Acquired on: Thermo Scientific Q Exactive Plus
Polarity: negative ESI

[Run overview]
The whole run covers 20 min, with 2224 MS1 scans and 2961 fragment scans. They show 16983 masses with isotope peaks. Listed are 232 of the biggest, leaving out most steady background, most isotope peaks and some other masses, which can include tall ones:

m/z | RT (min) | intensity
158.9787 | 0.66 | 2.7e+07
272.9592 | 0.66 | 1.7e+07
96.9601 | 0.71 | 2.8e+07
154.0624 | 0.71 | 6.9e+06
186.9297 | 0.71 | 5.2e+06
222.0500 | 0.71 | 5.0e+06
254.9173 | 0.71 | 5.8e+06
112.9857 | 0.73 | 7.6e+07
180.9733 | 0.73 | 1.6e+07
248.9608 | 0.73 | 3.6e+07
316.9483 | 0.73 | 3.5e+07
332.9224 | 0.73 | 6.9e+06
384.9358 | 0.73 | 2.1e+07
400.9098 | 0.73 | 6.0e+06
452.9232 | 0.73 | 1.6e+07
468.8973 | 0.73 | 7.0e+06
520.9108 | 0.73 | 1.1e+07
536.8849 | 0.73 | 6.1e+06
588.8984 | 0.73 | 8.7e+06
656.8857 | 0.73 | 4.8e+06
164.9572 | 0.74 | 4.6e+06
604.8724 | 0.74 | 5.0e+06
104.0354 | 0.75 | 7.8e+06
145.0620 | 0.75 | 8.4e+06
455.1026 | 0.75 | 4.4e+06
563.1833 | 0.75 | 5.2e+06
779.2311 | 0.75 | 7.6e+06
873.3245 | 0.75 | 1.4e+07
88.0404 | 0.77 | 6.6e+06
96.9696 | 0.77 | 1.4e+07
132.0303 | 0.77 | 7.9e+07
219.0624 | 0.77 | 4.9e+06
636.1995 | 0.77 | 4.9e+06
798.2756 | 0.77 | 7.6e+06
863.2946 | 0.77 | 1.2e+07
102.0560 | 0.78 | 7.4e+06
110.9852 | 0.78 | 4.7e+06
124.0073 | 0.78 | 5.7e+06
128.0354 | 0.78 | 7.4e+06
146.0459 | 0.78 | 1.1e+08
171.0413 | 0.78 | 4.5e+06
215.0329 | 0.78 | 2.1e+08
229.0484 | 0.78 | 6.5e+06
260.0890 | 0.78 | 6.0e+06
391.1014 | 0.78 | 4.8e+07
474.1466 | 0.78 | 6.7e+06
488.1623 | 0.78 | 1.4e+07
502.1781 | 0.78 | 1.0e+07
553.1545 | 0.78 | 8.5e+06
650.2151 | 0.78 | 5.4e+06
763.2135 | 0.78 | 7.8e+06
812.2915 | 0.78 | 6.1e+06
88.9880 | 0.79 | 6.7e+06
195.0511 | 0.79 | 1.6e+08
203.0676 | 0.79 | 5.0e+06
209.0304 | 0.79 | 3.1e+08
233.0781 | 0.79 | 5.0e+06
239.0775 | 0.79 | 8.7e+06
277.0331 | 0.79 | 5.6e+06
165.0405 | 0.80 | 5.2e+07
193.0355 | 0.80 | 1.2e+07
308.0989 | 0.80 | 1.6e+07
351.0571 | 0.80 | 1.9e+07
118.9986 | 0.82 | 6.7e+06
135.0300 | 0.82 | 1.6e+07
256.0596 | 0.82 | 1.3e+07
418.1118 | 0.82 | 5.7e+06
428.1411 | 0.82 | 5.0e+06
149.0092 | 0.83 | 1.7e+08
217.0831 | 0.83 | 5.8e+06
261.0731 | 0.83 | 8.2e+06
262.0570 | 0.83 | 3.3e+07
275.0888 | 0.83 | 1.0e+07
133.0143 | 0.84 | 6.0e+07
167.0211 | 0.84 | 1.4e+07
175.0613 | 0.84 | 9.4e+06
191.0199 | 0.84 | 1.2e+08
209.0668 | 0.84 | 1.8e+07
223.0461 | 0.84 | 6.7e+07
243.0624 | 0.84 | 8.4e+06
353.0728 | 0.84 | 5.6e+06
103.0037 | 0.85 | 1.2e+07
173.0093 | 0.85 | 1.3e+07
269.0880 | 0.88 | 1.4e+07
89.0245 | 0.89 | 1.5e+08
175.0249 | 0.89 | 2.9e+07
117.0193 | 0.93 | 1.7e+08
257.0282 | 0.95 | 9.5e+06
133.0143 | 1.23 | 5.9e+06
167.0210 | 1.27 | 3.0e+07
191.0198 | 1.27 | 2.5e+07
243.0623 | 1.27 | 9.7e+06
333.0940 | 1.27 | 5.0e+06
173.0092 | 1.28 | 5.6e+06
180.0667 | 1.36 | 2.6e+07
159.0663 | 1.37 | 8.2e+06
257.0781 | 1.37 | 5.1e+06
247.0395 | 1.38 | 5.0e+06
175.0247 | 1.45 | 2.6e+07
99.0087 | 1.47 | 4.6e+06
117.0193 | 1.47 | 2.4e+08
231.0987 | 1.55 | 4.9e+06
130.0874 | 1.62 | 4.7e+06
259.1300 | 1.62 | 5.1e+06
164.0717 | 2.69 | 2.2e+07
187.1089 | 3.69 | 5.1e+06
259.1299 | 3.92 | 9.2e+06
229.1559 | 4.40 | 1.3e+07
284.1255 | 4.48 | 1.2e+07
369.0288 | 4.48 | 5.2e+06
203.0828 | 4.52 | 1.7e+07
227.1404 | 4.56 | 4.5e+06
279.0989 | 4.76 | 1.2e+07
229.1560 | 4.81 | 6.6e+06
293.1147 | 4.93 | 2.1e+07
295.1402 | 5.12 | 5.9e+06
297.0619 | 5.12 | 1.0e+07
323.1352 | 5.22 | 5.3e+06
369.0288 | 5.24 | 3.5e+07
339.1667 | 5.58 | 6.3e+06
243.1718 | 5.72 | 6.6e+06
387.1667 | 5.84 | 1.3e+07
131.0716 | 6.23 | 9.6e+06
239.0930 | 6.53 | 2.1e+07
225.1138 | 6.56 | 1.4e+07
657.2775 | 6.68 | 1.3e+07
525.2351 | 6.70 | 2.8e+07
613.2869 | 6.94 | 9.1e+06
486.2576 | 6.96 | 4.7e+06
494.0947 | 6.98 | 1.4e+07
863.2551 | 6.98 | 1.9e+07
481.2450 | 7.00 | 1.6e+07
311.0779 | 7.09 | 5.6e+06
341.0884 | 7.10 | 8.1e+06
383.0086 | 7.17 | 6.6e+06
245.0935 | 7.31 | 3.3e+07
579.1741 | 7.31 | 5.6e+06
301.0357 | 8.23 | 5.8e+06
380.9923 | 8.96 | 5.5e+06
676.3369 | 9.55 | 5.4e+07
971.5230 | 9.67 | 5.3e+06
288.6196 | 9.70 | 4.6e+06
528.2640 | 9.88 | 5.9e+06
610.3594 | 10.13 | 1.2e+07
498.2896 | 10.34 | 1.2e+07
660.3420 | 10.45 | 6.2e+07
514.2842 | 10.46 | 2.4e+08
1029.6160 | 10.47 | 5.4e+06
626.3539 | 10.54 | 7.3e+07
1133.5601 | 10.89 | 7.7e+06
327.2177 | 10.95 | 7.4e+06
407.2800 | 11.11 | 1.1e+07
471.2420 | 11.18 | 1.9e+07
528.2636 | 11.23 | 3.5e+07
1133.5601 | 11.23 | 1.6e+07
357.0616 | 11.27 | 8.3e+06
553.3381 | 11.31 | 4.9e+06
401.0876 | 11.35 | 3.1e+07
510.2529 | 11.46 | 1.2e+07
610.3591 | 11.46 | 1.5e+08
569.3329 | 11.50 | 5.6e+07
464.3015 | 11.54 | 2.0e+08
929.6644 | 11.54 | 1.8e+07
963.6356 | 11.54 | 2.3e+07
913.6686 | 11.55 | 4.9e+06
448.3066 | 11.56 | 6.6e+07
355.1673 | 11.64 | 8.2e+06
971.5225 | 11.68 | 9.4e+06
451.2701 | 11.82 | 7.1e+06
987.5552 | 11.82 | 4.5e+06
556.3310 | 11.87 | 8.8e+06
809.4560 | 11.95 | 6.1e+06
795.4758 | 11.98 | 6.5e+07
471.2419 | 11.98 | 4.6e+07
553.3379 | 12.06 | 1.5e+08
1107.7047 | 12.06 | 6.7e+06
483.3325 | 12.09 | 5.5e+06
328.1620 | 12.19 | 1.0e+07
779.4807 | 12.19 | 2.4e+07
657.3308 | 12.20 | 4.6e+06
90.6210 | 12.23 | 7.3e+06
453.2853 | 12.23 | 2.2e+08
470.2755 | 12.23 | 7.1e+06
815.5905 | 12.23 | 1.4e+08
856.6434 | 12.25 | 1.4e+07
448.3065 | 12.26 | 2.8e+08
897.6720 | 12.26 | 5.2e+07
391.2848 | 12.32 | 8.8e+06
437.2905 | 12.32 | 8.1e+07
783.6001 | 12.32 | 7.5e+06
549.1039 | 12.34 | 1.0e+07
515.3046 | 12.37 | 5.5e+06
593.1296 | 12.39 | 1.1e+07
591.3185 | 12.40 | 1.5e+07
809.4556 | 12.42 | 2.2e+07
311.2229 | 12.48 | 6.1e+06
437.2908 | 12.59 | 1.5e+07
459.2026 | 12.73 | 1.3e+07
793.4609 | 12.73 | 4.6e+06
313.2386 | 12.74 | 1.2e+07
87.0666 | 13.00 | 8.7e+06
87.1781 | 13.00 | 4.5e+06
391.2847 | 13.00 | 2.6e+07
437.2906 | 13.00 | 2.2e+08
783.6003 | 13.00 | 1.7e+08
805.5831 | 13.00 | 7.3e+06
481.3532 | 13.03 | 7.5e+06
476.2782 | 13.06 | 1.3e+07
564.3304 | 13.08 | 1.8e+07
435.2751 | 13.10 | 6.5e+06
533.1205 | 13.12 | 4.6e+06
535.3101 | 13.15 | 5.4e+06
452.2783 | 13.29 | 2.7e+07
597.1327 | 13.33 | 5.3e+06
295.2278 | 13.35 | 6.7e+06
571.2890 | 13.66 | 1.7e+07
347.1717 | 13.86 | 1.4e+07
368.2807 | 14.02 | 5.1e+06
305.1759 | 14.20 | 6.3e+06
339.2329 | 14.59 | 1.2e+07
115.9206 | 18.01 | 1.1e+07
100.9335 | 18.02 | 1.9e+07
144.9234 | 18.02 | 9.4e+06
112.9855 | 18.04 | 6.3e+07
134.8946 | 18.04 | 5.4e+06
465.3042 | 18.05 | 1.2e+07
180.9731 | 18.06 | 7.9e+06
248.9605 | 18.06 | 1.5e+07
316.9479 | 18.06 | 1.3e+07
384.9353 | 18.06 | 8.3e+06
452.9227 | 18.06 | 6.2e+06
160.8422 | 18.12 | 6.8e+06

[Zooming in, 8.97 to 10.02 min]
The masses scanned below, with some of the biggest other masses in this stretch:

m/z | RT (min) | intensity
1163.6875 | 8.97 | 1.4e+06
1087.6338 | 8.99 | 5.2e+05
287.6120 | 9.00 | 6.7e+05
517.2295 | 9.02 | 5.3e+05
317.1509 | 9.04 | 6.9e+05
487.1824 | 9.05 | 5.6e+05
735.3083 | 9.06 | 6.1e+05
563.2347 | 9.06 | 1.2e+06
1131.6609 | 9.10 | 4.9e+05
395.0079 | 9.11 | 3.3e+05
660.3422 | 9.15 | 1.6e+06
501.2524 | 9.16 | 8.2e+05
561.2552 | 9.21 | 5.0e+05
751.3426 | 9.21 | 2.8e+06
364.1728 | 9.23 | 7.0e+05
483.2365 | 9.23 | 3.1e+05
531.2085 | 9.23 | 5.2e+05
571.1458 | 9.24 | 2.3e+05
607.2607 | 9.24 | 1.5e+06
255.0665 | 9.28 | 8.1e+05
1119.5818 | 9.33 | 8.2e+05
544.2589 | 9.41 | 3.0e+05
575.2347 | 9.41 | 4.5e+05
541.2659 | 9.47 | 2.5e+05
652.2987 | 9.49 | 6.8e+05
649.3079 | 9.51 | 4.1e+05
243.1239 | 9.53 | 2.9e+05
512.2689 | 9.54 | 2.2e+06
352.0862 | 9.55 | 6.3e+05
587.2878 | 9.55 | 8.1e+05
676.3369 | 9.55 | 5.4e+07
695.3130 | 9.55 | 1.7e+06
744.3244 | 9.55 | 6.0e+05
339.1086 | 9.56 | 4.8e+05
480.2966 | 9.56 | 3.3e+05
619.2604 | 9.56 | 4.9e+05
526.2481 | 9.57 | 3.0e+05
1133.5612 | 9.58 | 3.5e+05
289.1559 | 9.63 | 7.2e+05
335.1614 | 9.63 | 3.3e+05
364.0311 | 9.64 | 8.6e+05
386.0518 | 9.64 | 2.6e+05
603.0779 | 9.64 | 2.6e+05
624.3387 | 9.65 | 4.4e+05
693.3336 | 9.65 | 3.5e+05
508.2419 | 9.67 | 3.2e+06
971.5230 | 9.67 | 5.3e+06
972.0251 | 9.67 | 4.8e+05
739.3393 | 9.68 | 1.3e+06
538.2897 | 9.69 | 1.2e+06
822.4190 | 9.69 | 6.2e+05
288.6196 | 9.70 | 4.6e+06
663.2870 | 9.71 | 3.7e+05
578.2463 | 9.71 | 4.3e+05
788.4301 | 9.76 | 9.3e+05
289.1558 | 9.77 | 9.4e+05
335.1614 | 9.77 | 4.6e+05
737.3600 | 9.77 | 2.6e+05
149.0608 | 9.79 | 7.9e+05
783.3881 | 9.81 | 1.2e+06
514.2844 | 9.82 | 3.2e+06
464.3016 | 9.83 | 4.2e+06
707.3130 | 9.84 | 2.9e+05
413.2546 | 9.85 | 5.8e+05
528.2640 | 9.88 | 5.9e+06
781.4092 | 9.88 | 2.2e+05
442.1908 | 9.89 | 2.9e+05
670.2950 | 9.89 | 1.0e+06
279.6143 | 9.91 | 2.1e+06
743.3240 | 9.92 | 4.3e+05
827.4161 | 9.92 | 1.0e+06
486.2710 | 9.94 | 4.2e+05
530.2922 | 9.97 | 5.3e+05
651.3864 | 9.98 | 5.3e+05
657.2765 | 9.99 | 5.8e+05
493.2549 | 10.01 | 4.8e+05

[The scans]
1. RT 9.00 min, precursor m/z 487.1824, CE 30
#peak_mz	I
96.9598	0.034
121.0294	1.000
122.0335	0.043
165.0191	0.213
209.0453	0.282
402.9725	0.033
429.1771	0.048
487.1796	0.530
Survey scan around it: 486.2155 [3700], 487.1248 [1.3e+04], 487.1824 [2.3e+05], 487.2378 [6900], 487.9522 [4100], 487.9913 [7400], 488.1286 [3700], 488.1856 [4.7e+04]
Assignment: Ion C22H31O12-, likely [M-H]- of C22H32O12; structure open. Likely class: Benzene and substituted derivatives.
Ranked candidates for C22H32O12 [M-H]-: O=C(O)COCCOCCOCCOCCOCCOC(=O)c1ccc(C(=O)OCCO)cc1 (in silico) (11%) | not listed (89%)
Assigned peaks: 121.0294 = C7H5O2- | 165.0191 = C8H5O4- | 209.0453 = C10H9O5- | 429.1771 = C20H29O10- loss of C2H2O2 | 487.1796 = C22H31O12- (precursor)

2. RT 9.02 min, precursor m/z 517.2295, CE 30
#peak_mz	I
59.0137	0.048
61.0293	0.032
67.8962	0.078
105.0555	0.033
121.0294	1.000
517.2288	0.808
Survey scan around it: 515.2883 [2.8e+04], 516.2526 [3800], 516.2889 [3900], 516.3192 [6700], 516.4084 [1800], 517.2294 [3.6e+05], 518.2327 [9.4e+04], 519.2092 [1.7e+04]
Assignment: Ion formula probably C24H37O12-. Likely class: Benzene and substituted derivatives.
Ranked candidates for C24H38O12 [M-H]-: O=C(O)c1ccc(C(=O)OCCOCCOCCOCCOCCOCCOCCOCCO)cc1 (in silico) (8%) | O=C(O)c1cccc(C(=O)OCCOCCOCCOCCOCCOCCOCCOCCO)c1 (in silico) (3%) | O=C(O)OCCOCCOCCOCCOCCOCCOCCOCCOC(=O)c1ccccc1 (in silico) (3%) | not listed (86%)
Assigned peaks: 59.0137 = C2H3O2- | 121.0294 = C7H5O2- | 517.2288 = C24H37O12- (precursor)

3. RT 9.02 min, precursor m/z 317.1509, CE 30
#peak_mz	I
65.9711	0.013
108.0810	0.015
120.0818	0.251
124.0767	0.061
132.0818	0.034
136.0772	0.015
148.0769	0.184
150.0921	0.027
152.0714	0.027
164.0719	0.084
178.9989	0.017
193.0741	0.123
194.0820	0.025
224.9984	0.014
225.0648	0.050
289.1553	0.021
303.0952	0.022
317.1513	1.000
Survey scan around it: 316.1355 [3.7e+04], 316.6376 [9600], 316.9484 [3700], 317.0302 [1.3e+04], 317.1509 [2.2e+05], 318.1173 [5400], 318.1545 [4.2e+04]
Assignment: Ion C17H21N2O4-, likely [M-H]- of C17H22N2O4; structure open.
Assigned peaks: 108.0810 = C7H10N- | 120.0818 = C8H10N- | 124.0767 = C7H10NO- | 132.0818 = C9H10N- | 136.0772 = C8H10NO- | 148.0769 = C9H10NO- | 150.0921 = C9H12NO- | 152.0714 = C8H10NO2- | 164.0719 = C9H10NO2- | 193.0741 = C10H11NO3-• | 194.0820 = C10H12NO3- | 289.1553 = C16H21N2O3- loss of CO | 317.1513 = C17H21N2O4- (precursor)

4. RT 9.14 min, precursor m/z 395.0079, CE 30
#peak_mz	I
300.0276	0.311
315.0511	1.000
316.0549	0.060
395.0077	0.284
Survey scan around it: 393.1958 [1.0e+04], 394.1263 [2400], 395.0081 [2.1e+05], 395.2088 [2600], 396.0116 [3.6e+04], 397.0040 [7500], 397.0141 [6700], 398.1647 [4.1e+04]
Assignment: The ion is C16H11O10S-. Likely class: Flavonoids.
Assigned peaks: 300.0276 = C15H8O7-• | 315.0511 = C16H11O7- loss of SO3 | 395.0077 = C16H11O10S- (precursor)

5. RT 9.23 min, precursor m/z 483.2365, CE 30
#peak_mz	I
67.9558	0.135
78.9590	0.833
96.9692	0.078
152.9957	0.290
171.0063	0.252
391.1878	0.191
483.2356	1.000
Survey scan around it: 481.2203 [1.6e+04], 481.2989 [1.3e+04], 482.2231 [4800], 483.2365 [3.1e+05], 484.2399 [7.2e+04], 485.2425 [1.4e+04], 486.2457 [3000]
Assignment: Ion C21H40O10P-, likely [M-H]- of C21H41O10P; structure open. Likely class: Glycerophospholipids.
Assigned peaks: 78.9590 = O3P- | 96.9692 = H2O4P- | 152.9957 = C3H6O5P- | 171.0063 = C3H8O6P- | 391.1878 = C18H32O7P- loss of C3H8O3 | 483.2356 = C21H40O10P- (precursor)

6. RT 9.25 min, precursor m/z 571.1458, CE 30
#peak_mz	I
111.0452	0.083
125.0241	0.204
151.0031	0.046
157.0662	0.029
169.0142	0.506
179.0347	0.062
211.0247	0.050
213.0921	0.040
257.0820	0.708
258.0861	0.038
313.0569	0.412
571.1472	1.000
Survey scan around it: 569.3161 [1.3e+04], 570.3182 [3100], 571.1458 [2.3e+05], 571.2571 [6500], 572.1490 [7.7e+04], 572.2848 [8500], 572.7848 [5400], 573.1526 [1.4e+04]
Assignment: The ion is C28H27O13-.
Assigned peaks: 111.0452 = C6H7O2- | 125.0241 = C6H5O3- | 157.0662 = C11H9O- | 169.0142 = C7H5O5- | 179.0347 = C9H7O4- | 211.0247 = C9H7O6- | 213.0921 = C14H13O2- | 257.0820 = C15H13O4- | 313.0569 = C13H13O9- | 571.1472 = C28H27O13- (precursor)

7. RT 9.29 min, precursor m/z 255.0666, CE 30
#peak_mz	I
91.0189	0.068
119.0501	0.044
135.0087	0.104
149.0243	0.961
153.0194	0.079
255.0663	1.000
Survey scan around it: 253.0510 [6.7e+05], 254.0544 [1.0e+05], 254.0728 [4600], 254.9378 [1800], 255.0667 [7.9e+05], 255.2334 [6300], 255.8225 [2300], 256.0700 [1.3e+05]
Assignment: Putatively Dihydrodaidzein (C15H12O4, [M-H]-): O=C1c2ccc(O)cc2OCC1c1ccc(O)cc1. (Isoflavonoids).
Assigned peaks: 119.0501 = C8H7O- | 149.0243 = C8H5O3- | 153.0194 = C7H5O4- | 255.0663 = C15H11O4- (precursor)

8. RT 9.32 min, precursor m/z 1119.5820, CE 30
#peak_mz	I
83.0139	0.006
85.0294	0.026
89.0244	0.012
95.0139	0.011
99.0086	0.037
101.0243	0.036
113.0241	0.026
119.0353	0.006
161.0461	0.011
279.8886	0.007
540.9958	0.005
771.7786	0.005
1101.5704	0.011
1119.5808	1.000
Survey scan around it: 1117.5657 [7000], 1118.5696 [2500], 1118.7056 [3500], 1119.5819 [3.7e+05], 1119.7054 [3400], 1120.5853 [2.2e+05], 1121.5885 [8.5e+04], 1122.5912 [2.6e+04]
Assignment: Mass differences fit H2O to 1101.5704. Low-mass fragments fit 119.0353 C4H7O4-, 113.0241 C5H5O3-, 101.0243 C4H5O3-, 99.0086 C4H3O3-, 95.0139 C5H3O2-, 89.0244 C3H5O3-, 85.0294 C4H5O2-, 83.0139 C4H3O2-. Often a marker: 113.0241 (hexuronic acid or hexose fragment), 89.0244 (lactate); isomers are possible. No confident formula. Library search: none.

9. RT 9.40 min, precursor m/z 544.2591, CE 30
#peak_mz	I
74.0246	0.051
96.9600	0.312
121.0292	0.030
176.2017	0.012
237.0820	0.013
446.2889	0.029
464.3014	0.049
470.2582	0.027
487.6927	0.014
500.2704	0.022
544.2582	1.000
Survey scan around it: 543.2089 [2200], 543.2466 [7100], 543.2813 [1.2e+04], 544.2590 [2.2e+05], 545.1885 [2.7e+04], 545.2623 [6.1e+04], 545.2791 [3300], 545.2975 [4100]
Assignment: Tentatively CC(CCC(=O)NCC(=O)O)C1CCC2C3C(O)CC4CC(OS(=O)(=O)O)CCC4(C)C3CC(O)C12C or a related isomer (C26H43NO9S, [M-H]-). Likely class: Steroids and steroid derivatives.
Ranked candidates for C26H43NO9S [M-H]-: CC(CCC(=O)NCC(=O)O)C1CCC2C3C(O)CC4CC(OS(=O)(=O)O)CCC4(C)C3CC(O)C12C (5%) | CC(CCC(=O)NCC(=O)O)C1CCC2C3C(OS(=O)(=O)O)CC4CC(O)CCC4(C)C3CC(O)C12C (4%) | Cholane glycine derivative, CC(CCC(=O)NCC(=O)O)C1CCC2C3C(O)CC4CC(O)CCC4(C)C3CC(OS(=O)(=O)O)C12C (3%) | not listed (88%)
Assigned peaks: 74.0246 = C2H4NO2- | 96.9600 = HO4S- | 121.0292 = C7H5O2- | 464.3014 = C26H42NO6- loss of SO3 | 470.2582 = C24H40NO6S- loss of C2H2O3 | 500.2704 = C25H42NO7S- loss of CO2 | 544.2582 = C26H42NO9S- (precursor)

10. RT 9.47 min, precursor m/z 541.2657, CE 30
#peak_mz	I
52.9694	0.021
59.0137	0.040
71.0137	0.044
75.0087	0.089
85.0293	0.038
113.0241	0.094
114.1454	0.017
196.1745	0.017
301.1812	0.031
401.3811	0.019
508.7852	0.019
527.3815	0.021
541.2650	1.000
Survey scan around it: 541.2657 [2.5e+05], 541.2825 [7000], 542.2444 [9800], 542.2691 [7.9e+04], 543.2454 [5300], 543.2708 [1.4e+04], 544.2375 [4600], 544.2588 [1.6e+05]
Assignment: Ion formula probably C27H41O11-.
Assigned peaks: 59.0137 = C2H3O2- | 71.0137 = C3H3O2- | 75.0087 = C2H3O3- | 85.0293 = C4H5O2- | 113.0241 = C5H5O3- | 301.1812 = C19H25O3- | 541.2650 = C27H41O11- (precursor)

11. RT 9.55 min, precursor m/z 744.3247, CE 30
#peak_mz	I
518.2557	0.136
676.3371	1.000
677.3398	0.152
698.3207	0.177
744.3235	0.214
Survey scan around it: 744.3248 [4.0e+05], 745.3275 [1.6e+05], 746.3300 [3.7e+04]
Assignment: Candidate ion formulas, none certain: C39H54NO9S2- 0.16. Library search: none.

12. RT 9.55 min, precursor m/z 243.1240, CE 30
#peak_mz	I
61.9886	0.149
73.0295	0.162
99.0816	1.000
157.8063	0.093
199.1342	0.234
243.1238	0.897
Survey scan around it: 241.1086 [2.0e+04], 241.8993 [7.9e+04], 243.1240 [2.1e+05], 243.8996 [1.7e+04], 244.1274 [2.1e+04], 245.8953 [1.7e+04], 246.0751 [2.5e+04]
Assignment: The ion is C12H19O5-.
Assigned peaks: 73.0295 = C3H5O2- | 99.0816 = C6H11O- | 199.1342 = C11H19O3- loss of CO2 | 243.1238 = C12H19O5- (precursor)

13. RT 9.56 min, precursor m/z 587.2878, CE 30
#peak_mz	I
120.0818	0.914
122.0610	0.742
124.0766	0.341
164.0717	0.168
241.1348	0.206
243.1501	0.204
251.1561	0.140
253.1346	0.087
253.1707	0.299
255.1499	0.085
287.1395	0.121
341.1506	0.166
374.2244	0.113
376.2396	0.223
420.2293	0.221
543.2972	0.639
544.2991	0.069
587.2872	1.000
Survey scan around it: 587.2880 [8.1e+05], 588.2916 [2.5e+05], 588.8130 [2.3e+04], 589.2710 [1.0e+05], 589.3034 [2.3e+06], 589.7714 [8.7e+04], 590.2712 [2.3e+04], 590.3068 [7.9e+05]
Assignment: Ion C33H39N4O6-, likely [M-H]- of C33H40N4O6; structure open. Likely class: Tetrapyrroles and derivatives.
Assigned peaks: 120.0818 = C8H10N- | 122.0610 = C7H8NO- | 124.0766 = C7H10NO- | 164.0717 = C9H10NO2- | 241.1348 = C15H17N2O- | 243.1501 = C15H19N2O- | 251.1561 = C17H19N2- | 253.1346 = C16H17N2O- | 253.1707 = C17H21N2- | 255.1499 = C16H19N2O- | 287.1395 = C16H19N2O3- | 341.1506 = C19H21N2O4- | 374.2244 = C24H28N3O- | 376.2396 = C24H30N3O- | 420.2293 = C25H30N3O3- | 543.2972 = C32H39N4O4- loss of CO2 | 587.2872 = C33H39N4O6- (precursor)

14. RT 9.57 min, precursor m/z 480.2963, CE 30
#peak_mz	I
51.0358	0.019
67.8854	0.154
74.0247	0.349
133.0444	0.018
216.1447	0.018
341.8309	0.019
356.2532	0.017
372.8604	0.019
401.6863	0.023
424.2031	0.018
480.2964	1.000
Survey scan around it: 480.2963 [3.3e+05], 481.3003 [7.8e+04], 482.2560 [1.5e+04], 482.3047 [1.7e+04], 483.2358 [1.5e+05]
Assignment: Ion formula probably C26H42NO7-. Likely class: Steroids and steroid derivatives.
Ranked candidates for C26H43NO7 [M-H]-: CC(CCC(=O)NCC(=O)O)C1CCC2C3C(O)CC4C(O)C(O)CCC4(C)C3CC(O)C12C (12%) | CC(CCC(=O)NCC(=O)O)C1CCC2C3C(O)C(O)C4CC(O)CCC4(C)C3CC(O)C12C (in silico) (6%) | not listed (82%)
Assigned peaks: 74.0247 = C2H4NO2- | 480.2964 = C26H42NO7- (precursor)

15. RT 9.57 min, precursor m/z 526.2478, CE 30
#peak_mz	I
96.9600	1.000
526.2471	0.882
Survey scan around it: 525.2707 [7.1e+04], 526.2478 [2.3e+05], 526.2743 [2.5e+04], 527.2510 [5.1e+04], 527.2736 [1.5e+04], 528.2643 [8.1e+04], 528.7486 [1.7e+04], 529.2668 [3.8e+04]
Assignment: Ion C26H40NO8S-, likely [M-H]- of C26H41NO8S; structure open. Likely class: Steroids and steroid derivatives. This scan alone may not settle the call.
Ranked candidates for C26H41NO8S [M-H]-: CC(CCC(=O)NCC(=O)O)C1CCC2C3C(O)C=C4CC(OS(=O)(=O)O)CCC4(C)C3CCC12C (35%) | not listed (65%)
Assigned peaks: 96.9600 = HO4S- | 526.2471 = C26H40NO8S- (precursor)

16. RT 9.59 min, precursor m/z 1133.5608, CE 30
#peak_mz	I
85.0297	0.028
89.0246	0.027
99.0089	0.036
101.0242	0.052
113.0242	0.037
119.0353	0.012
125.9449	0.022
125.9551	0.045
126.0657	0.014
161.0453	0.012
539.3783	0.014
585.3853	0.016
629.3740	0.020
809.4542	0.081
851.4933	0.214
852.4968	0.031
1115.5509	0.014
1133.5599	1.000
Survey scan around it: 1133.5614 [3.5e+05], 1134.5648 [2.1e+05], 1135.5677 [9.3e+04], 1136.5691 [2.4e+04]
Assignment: Mass differences fit C12H20O10 to 809.4542. Low-mass fragments fit 119.0353 C4H7O4-, 113.0242 C5H5O3-, 101.0242 C4H5O3-, 99.0089 C4H3O3-, 89.0246 C3H5O3-, 85.0297 C4H5O2-. Often a marker: 113.0242 (hexuronic acid or hexose fragment); isomers are possible. No confident formula. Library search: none.

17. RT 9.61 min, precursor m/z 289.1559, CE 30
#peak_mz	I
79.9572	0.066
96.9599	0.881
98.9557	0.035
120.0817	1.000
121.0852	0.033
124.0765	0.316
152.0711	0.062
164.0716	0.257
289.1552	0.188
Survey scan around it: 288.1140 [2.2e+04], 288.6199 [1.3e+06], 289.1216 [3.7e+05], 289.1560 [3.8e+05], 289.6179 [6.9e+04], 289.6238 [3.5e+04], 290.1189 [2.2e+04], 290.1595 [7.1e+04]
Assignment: Ion formula probably C16H21N2O3-. The spectrum may be mixed.
Assigned peaks: 120.0817 = C8H10N- | 124.0765 = C7H10NO- | 152.0711 = C8H10NO2- | 164.0716 = C9H10NO2- | 289.1552 = C16H21N2O3- (precursor)

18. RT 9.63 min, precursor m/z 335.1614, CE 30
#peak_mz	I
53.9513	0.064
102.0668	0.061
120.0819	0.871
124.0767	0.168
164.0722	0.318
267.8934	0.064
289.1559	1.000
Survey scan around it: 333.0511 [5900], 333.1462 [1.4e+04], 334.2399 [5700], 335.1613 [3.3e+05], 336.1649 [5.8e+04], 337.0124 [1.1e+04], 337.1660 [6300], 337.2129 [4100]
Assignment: The ion is C17H23N2O5-.
Assigned peaks: 120.0819 = C8H10N- | 124.0767 = C7H10NO- | 164.0722 = C9H10NO2- | 289.1559 = C16H21N2O3- loss of CH2O2

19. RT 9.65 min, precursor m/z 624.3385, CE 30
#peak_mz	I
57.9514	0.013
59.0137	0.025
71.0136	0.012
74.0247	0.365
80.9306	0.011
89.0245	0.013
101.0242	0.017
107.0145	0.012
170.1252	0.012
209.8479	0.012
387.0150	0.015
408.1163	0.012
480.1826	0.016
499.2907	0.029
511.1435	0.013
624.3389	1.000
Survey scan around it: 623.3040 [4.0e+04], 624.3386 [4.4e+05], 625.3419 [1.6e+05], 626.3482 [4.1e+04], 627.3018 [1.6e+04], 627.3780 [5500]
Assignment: Ion formula probably C32H50NO11-.
Assigned peaks: 59.0137 = C2H3O2- | 74.0247 = C2H4NO2- | 101.0242 = C4H5O3- | 499.2907 = C26H43O9- | 624.3389 = C32H50NO11- (precursor)

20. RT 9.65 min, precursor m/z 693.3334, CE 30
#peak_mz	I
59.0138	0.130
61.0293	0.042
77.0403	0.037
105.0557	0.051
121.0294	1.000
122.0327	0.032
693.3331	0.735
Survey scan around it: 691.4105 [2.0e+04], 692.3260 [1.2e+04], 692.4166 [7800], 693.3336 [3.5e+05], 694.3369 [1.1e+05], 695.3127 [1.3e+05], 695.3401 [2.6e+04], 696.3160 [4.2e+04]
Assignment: Low-mass fragments fit 105.0557 C4H9O3-, 59.0138 C2H3O2-. No confident formula. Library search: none.

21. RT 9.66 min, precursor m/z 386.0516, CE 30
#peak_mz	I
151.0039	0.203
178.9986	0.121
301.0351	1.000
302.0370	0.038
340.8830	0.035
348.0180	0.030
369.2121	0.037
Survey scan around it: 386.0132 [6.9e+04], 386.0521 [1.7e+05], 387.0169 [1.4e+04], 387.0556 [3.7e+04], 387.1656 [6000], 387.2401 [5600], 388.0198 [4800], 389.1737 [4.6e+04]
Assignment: Ion formula probably C18H12NO9-.
Assigned peaks: 301.0351 = C15H9O7- loss of C3H3NO2

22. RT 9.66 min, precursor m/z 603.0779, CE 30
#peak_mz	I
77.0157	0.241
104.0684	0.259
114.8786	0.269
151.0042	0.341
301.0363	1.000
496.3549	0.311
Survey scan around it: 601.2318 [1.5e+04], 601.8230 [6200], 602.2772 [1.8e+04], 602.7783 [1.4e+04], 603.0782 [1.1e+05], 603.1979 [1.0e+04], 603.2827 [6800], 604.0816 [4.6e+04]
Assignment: Ion formula probably C30H19O14-.
Assigned peaks: 301.0363 = C15H9O7-

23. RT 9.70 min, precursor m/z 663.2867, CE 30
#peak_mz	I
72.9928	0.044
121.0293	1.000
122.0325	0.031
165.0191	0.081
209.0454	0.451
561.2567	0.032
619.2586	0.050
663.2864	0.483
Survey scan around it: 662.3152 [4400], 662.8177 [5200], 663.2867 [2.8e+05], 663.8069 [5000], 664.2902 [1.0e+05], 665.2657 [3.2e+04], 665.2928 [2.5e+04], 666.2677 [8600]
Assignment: Candidate ion formulas, none certain: C35H43N4O7S- 0.20. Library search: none.

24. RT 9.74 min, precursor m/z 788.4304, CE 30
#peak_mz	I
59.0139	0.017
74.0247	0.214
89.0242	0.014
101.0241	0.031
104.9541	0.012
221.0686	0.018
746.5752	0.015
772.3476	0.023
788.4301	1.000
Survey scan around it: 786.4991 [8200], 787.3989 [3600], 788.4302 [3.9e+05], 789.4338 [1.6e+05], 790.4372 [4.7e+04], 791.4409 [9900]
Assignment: Low-mass fragments fit 101.0241 C4H5O3-, 89.0242 C3H5O3-, 74.0247 C2H4NO2-, 59.0139 C2H3O2-. Often a marker: 74.0247 (glycinate); isomers are possible. No confident formula. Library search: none.

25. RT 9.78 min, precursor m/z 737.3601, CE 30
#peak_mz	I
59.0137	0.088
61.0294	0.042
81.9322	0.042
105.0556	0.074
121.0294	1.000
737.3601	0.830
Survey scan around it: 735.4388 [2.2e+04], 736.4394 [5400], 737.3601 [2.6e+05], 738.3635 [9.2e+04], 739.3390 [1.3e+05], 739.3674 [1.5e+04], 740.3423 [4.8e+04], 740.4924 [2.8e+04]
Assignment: Candidate ion formulas, none certain: C34H57O17- 0.88. Assuming C34H57O17-: fragment formulas: 121.0294 C7H5O2-, 105.0556 C4H9O3-, 61.0294 C2H5O2-, 59.0137 C2H3O2-. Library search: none.

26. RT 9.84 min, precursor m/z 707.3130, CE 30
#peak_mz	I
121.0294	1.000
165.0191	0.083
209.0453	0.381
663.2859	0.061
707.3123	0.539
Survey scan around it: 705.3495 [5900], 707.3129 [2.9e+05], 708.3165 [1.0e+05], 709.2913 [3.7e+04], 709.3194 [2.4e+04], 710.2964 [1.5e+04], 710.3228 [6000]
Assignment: Candidate ion formulas, none certain: C37H47N4O8S- 0.10. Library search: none.

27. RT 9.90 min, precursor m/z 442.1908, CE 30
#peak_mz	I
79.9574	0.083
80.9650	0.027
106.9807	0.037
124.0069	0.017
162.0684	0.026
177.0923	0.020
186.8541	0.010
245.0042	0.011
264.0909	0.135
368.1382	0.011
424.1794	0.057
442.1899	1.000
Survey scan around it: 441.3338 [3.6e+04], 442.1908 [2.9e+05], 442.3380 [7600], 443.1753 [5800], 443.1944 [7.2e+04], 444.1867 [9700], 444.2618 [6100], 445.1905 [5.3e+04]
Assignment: Ion C21H32NO7S-, likely [M-H]- of C21H33NO7S; structure open.
Assigned peaks: 80.9650 = HO3S- | 106.9807 = C2H3O3S- | 124.0069 = C2H6NO3S- | 162.0684 = C10H10O2-• | 177.0923 = C11H13O2- | 264.0909 = C10H18NO5S- | 424.1794 = C21H30NO6S- loss of H2O | 442.1899 = C21H32NO7S- (precursor)

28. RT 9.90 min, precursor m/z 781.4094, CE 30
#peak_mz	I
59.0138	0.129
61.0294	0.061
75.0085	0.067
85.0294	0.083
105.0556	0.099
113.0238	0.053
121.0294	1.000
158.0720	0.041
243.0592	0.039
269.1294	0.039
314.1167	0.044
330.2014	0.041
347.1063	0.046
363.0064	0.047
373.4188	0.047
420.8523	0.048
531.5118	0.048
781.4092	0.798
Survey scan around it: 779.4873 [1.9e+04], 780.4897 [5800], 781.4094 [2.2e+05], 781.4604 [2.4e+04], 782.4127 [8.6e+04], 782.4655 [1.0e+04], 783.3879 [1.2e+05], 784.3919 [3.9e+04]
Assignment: Low-mass fragments fit 113.0238 C5H5O3-, 105.0556 C4H9O3-, 85.0294 C4H5O2-, 75.0085 C2H3O3-, 61.0294 C2H5O2-, 59.0138 C2H3O2-. No confident formula. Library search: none.

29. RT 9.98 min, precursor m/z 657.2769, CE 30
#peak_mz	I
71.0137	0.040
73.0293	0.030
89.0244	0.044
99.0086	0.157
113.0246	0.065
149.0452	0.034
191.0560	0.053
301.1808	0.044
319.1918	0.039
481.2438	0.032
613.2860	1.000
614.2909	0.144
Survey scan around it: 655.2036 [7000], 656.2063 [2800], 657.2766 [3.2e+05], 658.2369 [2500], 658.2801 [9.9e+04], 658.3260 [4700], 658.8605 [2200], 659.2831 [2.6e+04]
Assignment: Ion C31H45O15-, likely [M-H]- of C31H46O15; structure open. Likely class: Prenol lipids.
Assigned peaks: 89.0244 = C3H5O3- | 99.0086 = C4H3O3- | 113.0246 = C5H5O3- | 191.0560 = C7H11O6- | 301.1808 = C19H25O3- | 613.2860 = C30H45O13- loss of CO2

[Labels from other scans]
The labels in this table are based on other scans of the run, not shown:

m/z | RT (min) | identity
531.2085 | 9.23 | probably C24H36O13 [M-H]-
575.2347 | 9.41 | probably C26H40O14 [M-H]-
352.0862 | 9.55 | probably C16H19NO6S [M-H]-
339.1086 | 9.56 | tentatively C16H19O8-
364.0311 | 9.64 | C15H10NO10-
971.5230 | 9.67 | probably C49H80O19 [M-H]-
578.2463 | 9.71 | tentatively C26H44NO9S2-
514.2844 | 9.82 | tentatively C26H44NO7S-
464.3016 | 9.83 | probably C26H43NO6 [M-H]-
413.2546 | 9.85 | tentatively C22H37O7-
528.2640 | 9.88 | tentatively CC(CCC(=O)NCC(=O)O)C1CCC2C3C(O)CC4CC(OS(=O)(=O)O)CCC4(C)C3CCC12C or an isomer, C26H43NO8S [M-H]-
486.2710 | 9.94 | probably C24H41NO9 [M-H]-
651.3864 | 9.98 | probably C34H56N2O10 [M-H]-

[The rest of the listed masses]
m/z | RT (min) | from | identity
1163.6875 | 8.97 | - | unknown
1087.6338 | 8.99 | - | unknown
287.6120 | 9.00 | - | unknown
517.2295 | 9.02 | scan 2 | tentatively C24H37O12-
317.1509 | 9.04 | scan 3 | probably C17H22N2O4 [M-H]-
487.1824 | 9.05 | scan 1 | probably C22H32O12 [M-H]-
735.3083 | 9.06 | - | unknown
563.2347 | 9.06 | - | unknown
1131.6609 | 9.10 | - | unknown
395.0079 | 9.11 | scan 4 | C16H11O10S-
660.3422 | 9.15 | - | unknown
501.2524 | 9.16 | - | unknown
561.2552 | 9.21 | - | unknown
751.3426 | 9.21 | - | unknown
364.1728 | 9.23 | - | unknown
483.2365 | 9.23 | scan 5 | probably C21H41O10P [M-H]-
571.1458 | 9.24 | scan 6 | C28H27O13-
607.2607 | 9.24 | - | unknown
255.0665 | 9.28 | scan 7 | putatively Dihydrodaidzein, C15H12O4 [M-H]-
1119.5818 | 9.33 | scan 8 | unknown
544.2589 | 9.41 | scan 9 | tentatively CC(CCC(=O)NCC(=O)O)C1CCC2C3C(O)CC4CC(OS(=O)(=O)O)CCC4(C)C3CC(O)C12C or an isomer, C26H43NO9S [M-H]-
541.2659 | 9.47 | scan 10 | tentatively C27H41O11-
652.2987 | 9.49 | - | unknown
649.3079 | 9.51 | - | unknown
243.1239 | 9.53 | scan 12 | C12H19O5-
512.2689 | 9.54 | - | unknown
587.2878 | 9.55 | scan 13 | probably C33H40N4O6 [M-H]-
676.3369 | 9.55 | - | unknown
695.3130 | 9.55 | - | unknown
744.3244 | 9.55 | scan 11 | unknown
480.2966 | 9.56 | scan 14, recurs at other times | tentatively C26H42NO7- (perhaps background, or a peak's tail)
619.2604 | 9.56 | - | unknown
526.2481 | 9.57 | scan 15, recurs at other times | probably C26H41NO8S [M-H]- (perhaps background, or a peak's tail)
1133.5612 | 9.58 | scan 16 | unknown
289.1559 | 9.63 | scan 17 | tentatively C16H21N2O3- (the spectrum may be mixed)
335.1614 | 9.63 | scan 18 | C17H23N2O5-
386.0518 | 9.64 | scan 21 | tentatively C18H12NO9-
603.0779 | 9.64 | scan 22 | tentatively C30H19O14-
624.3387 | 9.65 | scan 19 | tentatively C32H50NO11-
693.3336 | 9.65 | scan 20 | unknown
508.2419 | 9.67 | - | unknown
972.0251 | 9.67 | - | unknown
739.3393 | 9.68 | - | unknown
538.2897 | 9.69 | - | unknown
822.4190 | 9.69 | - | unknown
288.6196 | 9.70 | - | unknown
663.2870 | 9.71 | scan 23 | unknown
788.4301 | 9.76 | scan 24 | unknown
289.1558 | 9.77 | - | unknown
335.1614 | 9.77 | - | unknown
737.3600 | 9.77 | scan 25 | unknown
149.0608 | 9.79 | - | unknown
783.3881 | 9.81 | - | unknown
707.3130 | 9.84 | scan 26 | unknown
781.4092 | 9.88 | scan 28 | unknown
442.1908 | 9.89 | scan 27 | probably C21H33NO7S [M-H]-
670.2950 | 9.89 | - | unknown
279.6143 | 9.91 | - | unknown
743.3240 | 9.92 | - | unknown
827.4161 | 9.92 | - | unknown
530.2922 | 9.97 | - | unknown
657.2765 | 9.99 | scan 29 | probably C31H46O15 [M-H]-
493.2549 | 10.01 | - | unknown